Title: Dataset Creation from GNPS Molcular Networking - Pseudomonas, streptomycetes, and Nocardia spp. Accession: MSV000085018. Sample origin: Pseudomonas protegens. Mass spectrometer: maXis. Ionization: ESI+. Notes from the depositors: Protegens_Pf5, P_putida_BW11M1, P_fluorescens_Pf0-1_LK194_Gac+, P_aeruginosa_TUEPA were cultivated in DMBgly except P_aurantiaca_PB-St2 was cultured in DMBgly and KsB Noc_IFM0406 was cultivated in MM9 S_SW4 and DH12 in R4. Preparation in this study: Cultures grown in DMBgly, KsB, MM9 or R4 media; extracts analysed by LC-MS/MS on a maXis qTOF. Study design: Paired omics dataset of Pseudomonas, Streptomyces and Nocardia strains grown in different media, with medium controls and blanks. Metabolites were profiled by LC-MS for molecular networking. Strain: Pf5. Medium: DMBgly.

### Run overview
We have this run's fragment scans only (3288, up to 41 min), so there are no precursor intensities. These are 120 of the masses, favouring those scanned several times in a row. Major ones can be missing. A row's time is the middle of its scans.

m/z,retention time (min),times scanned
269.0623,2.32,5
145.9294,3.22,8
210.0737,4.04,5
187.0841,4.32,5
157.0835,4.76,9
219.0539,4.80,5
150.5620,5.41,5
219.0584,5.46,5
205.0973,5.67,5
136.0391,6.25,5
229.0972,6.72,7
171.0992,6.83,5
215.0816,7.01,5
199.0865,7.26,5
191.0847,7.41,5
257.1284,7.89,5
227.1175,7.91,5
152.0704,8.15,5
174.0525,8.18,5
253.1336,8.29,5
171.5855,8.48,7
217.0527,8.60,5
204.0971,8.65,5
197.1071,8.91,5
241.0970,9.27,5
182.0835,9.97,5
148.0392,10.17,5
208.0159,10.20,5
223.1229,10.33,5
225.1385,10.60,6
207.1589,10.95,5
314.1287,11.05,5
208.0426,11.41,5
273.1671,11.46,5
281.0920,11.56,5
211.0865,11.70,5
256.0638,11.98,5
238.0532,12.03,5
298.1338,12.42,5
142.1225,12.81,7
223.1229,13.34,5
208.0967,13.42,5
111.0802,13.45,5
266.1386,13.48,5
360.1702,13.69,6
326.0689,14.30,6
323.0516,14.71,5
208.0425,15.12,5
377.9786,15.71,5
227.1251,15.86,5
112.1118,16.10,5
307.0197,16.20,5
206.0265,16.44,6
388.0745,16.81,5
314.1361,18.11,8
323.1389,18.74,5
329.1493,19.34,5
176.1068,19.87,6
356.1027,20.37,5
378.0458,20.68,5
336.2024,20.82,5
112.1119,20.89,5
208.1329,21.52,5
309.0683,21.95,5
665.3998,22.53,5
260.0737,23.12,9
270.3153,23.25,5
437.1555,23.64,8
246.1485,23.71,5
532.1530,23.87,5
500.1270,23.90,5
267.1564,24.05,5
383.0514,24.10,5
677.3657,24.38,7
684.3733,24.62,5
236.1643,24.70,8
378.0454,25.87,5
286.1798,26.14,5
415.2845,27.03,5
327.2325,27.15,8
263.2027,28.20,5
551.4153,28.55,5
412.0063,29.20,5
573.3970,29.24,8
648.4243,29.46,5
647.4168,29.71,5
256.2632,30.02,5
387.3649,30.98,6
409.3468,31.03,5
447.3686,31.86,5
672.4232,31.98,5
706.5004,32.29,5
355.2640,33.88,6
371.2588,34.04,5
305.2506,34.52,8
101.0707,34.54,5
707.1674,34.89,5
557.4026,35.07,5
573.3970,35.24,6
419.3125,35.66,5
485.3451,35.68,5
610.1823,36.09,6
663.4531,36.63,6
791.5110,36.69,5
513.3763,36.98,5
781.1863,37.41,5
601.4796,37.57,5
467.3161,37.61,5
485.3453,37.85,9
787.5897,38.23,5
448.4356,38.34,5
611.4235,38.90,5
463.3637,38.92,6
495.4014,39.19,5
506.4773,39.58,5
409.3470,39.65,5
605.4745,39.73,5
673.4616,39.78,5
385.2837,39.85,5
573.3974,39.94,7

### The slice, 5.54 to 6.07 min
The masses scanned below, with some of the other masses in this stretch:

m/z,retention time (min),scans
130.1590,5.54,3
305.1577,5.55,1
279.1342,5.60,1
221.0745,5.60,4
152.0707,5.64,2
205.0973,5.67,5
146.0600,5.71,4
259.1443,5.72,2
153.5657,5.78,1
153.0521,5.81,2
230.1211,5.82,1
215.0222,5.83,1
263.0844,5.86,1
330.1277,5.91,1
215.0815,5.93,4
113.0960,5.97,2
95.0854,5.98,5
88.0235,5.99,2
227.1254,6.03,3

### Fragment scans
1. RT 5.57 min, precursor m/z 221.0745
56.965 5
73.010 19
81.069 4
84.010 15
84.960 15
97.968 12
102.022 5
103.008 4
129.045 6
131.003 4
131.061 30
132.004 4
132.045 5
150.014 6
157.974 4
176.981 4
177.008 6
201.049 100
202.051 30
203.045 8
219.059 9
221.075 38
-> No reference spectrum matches. No formula scored well. Small ions: 131.061 C8H7N2+, 129.045 C8H5N2+.

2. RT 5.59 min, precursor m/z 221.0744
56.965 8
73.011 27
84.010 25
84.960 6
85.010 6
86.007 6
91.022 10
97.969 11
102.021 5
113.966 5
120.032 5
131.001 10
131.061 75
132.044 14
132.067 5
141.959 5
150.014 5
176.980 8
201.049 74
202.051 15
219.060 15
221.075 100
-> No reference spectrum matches. Ranked ion formulas (unconfirmed): C11H13N2OS+ 0.60. Top candidate: [M+H]+ of C11H12N2OS. Under C11H13N2OS+: peaks explained: 132.044 C8H6NO+, 131.061 C8H7N2+, 97.969 C3NOS+, 91.022 C3H7OS+, 86.007 C3H4NS+, 85.010 C4H5S+, 73.011 C3H5S+.

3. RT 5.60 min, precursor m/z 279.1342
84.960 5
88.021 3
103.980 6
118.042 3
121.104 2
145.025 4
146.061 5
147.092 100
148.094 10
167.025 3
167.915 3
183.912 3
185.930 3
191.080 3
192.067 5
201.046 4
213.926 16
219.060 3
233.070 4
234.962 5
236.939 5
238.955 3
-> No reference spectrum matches. No formula scored well. Losses from the precursor: C5H8O4 to 147.092. Small ions: 147.092 C9H11N2+.

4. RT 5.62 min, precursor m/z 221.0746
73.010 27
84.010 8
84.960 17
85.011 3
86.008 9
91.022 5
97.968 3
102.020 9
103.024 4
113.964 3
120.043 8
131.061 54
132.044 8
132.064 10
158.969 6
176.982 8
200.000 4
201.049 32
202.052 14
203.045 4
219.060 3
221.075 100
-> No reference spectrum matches. Ranked ion formulas (unconfirmed): C11H13N2OS+ 0.18. Small ions: 131.061 C8H7N2+.

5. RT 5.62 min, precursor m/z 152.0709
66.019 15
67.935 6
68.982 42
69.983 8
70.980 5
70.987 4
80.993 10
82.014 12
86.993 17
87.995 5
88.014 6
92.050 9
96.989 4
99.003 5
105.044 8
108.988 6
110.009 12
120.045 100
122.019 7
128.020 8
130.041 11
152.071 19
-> C8H10NO2+; most likely C8H9NO2 as [M+H]+. No structure assigned. Some main peaks are unassigned, so the spectrum may be mixed.

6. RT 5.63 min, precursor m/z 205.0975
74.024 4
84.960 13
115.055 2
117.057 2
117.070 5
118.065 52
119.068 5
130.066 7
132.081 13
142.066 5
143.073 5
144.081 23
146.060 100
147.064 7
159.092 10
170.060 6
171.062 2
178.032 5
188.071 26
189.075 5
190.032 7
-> C11H12N2O2, seen as [M+H]+. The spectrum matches Tryptophan, NC(Cc1c[nH]c2ccccc12)C(=O)O (MSI level 2). Regioisomers cannot be ruled out by MS2.
Assigned peaks: m/z 74.024 C2H4NO2+ | m/z 115.055 C9H7+ (C2H6N2O2 lost) | m/z 117.070 C9H9+ (C2H4N2O2 lost) | m/z 118.065 C8H8N+ (*c1c[nH]c2ccccc12) | m/z 130.066 C9H8N+ indolylmethyl (quinolinium) | m/z 132.081 C9H10N+ (*Cc1c[nH]c2ccccc12) | m/z 142.066 C10H8N+ (CH5NO2 lost) | m/z 144.081 C10H10N+ (CH3NO2 lost) | m/z 146.060 C9H8NO+ (C2H5NO lost) | m/z 159.092 C10H11N2+ tryptophan immonium | m/z 170.060 C11H8NO+ (H2O + NH3 lost) | m/z 188.071 C11H10NO2+ (NH3 lost)

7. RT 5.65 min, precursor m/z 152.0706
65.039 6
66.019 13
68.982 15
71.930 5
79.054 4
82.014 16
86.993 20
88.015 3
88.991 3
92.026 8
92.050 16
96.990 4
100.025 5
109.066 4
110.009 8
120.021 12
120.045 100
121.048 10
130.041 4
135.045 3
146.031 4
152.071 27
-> C8H10NO2+; most likely C8H9NO2 as [M+H]+. No structure assigned. Estimated probability 0.93.
Assigned peaks: m/z 65.039 C5H5+ (C3H5NO2 lost) | m/z 79.054 C6H7+ (C2H3NO2 lost) | m/z 92.050 C6H6N+ (C2H4O2 lost) | m/z 120.021 C7H4O2+• | m/z 120.045 C7H6NO+ (CH4O lost) | m/z 152.071 C8H10NO2+ precursor

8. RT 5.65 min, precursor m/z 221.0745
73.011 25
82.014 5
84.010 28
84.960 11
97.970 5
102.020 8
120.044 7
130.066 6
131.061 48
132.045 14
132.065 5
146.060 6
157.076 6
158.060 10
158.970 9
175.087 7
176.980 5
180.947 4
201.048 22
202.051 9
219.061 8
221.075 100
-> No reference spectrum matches. No formula scored well. Small ions: 157.076 C10H9N2+, 130.066 C9H8N+.

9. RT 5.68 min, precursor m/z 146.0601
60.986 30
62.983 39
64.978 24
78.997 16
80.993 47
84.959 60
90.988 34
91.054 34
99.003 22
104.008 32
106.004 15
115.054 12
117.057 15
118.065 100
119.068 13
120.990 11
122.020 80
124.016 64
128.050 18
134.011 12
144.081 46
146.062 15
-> Ion formula probably C9H8NO+. May be an in-source fragment. Some main peaks are unassigned, so the spectrum may be mixed.

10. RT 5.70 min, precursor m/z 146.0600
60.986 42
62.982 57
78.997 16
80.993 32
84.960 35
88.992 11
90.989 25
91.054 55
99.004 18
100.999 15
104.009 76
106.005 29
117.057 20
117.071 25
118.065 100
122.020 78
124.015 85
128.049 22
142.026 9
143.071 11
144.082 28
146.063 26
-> Ion formula probably C9H8NO+. May be an in-source fragment. Some main peaks are unassigned, so the spectrum may be mixed.

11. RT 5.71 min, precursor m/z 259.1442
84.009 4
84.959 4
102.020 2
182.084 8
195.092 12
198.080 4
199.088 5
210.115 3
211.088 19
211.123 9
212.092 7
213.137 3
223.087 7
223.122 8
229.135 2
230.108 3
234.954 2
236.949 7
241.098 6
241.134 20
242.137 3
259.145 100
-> Likely calcium adduct ion: CaC9H23N4O2+. Estimated probability 0.55.

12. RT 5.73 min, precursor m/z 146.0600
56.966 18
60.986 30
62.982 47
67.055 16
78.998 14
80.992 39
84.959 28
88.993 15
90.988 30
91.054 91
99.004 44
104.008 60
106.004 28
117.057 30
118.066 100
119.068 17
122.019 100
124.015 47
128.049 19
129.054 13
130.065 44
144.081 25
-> Ion formula probably C9H8NO+. May be an in-source fragment. Some main peaks are unassigned, so the spectrum may be mixed.

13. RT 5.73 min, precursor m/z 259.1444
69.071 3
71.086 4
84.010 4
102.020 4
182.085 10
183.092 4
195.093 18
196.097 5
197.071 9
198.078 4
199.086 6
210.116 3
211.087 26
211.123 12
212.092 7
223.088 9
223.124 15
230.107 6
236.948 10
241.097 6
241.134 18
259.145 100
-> Likely calcium adduct ion: CaC9H23N4O2+. Estimated probability 0.55.

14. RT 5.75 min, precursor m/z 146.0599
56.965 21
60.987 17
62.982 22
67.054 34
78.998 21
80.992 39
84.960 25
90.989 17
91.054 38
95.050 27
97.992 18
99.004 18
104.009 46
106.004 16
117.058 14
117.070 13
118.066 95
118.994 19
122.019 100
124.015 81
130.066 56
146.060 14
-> Ion formula probably C9H8NO+. May be an in-source fragment. Some main peaks are unassigned, so the spectrum may be mixed.

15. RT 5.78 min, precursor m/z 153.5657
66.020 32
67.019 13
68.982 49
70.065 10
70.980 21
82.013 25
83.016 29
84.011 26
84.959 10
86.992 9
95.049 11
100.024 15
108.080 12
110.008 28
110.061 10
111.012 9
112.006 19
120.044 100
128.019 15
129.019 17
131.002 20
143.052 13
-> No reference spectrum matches. No formula scored well.

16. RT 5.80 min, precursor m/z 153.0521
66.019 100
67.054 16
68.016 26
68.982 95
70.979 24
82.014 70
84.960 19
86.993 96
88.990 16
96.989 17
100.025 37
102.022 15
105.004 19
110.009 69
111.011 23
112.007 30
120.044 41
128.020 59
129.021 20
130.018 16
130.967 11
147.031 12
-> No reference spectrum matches. No formula scored well. Losses from the precursor: C4H8 to 96.989. Small ions: 67.054 C5H7+.

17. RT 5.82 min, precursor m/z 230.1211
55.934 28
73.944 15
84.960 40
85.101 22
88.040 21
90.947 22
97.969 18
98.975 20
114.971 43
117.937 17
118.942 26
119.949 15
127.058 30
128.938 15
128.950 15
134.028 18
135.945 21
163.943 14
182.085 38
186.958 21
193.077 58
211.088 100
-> Ion formula probably C11H20NO2S+. A better scan would help confirm this. Some main peaks are unassigned, so the spectrum may be mixed.

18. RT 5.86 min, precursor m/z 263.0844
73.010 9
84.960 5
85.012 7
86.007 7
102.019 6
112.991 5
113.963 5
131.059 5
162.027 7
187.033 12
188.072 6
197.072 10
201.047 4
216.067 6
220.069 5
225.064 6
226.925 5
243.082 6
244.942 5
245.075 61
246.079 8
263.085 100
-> C13H15N2O2S+; most likely C13H14N2O2S as [M+H]+. No structure assigned. Estimated probability 0.80.
Assigned peaks: m/z 73.010 C3H5S+ | m/z 187.033 C10H7N2S+ (C3H8O2 lost) | m/z 197.072 C12H9N2O+ | m/z 245.075 C13H13N2OS+ (H2O lost) | m/z 263.085 C13H15N2O2S+ precursor

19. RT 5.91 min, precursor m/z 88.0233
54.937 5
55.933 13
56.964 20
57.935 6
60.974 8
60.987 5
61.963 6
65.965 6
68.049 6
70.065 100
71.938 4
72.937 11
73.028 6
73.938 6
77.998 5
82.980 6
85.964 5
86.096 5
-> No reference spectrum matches. No formula scored well.

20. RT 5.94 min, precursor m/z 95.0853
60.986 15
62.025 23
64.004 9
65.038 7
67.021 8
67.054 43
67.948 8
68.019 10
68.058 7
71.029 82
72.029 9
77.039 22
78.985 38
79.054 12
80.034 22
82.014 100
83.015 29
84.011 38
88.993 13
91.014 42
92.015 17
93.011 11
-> Ion formula C7H11+; adduct and structure open. A better scan would help confirm this. Some main peaks are unassigned, so the spectrum may be mixed.

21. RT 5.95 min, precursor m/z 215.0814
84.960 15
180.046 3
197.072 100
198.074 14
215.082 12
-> C12H11N2O2+; most likely C12H10N2O2 as [M+H]+. No structure assigned. Estimated probability 0.96.
Assigned peaks: m/z 197.072 C12H9N2O+ (H2O lost) | m/z 215.082 C12H11N2O2+ precursor

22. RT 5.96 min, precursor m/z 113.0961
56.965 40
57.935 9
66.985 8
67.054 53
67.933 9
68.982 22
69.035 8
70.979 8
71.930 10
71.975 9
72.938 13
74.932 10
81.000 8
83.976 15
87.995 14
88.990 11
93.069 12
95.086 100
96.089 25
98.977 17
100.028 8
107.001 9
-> Ion formula C7H13O+; adduct and structure open. Some main peaks are unassigned, so the spectrum may be mixed.

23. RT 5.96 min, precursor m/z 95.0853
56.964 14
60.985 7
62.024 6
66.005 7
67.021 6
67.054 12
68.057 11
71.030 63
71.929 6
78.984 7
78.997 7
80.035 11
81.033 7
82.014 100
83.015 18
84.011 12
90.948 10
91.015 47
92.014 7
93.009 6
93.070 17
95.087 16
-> Ion formula C7H11+; adduct and structure open. A better scan would help confirm this. Some main peaks are unassigned, so the spectrum may be mixed.

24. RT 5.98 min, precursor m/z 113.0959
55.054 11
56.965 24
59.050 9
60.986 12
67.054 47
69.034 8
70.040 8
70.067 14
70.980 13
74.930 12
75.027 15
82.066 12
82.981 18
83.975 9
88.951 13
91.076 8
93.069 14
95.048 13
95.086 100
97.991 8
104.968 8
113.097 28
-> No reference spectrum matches. No formula scored well. Losses from the precursor: H2O to 95.086, C2H6O to 67.054. Small ions: 95.086 C7H11+, 82.066 C5H8N+, 70.040 C2H4N3+, 69.034 C4H5O+, 67.054 C5H7+, 59.050 C3H7O+, 55.054 C4H7+.

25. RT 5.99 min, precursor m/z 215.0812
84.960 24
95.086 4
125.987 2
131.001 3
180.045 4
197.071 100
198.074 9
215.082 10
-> C12H11N2O2+; most likely C12H10N2O2 as [M+H]+. No structure assigned. Estimated probability 0.96.
Assigned peaks: m/z 197.071 C12H9N2O+ (H2O lost) | m/z 215.082 C12H11N2O2+ precursor

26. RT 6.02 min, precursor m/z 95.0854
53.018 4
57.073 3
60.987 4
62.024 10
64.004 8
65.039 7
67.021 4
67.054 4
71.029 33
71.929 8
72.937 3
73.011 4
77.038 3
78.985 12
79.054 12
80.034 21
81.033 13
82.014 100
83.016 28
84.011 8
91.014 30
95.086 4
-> Ion formula C7H11+; adduct and structure open. A better scan would help confirm this. Some main peaks are unassigned, so the spectrum may be mixed.

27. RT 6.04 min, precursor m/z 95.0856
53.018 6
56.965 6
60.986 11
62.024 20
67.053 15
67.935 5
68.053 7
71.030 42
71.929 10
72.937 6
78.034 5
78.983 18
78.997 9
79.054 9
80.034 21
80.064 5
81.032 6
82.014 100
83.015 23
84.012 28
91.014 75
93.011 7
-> Ion formula C7H11+; adduct and structure open. A better scan would help confirm this. Some main peaks are unassigned, so the spectrum may be mixed.

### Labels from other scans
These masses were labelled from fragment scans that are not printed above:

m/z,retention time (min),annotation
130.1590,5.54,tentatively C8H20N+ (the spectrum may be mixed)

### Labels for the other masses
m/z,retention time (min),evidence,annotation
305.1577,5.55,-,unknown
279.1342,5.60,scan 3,unknown
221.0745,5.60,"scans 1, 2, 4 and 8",unknown
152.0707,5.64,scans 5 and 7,probably C8H9NO2 [M+H]+ (the spectrum may be mixed)
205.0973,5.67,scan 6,"putatively Tryptophan, C11H12N2O2 [M+H]+"
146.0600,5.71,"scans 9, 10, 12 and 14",tentatively C9H8NO+ (the spectrum may be mixed)
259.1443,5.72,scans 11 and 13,probably a calcium adduct ion
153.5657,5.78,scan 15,unknown
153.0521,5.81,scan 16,unknown
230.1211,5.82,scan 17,tentatively C11H20NO2S+ (the spectrum may be mixed)
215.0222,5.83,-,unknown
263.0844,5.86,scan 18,probably C13H14N2O2S [M+H]+
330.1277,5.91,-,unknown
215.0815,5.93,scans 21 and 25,probably C12H10N2O2 [M+H]+
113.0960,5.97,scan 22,probably C7H13O+ (the spectrum may be mixed)
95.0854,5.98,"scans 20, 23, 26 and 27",probably C7H11+ (the spectrum may be mixed)
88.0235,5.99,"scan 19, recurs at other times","unknown (perhaps background, or a peak's tail)"
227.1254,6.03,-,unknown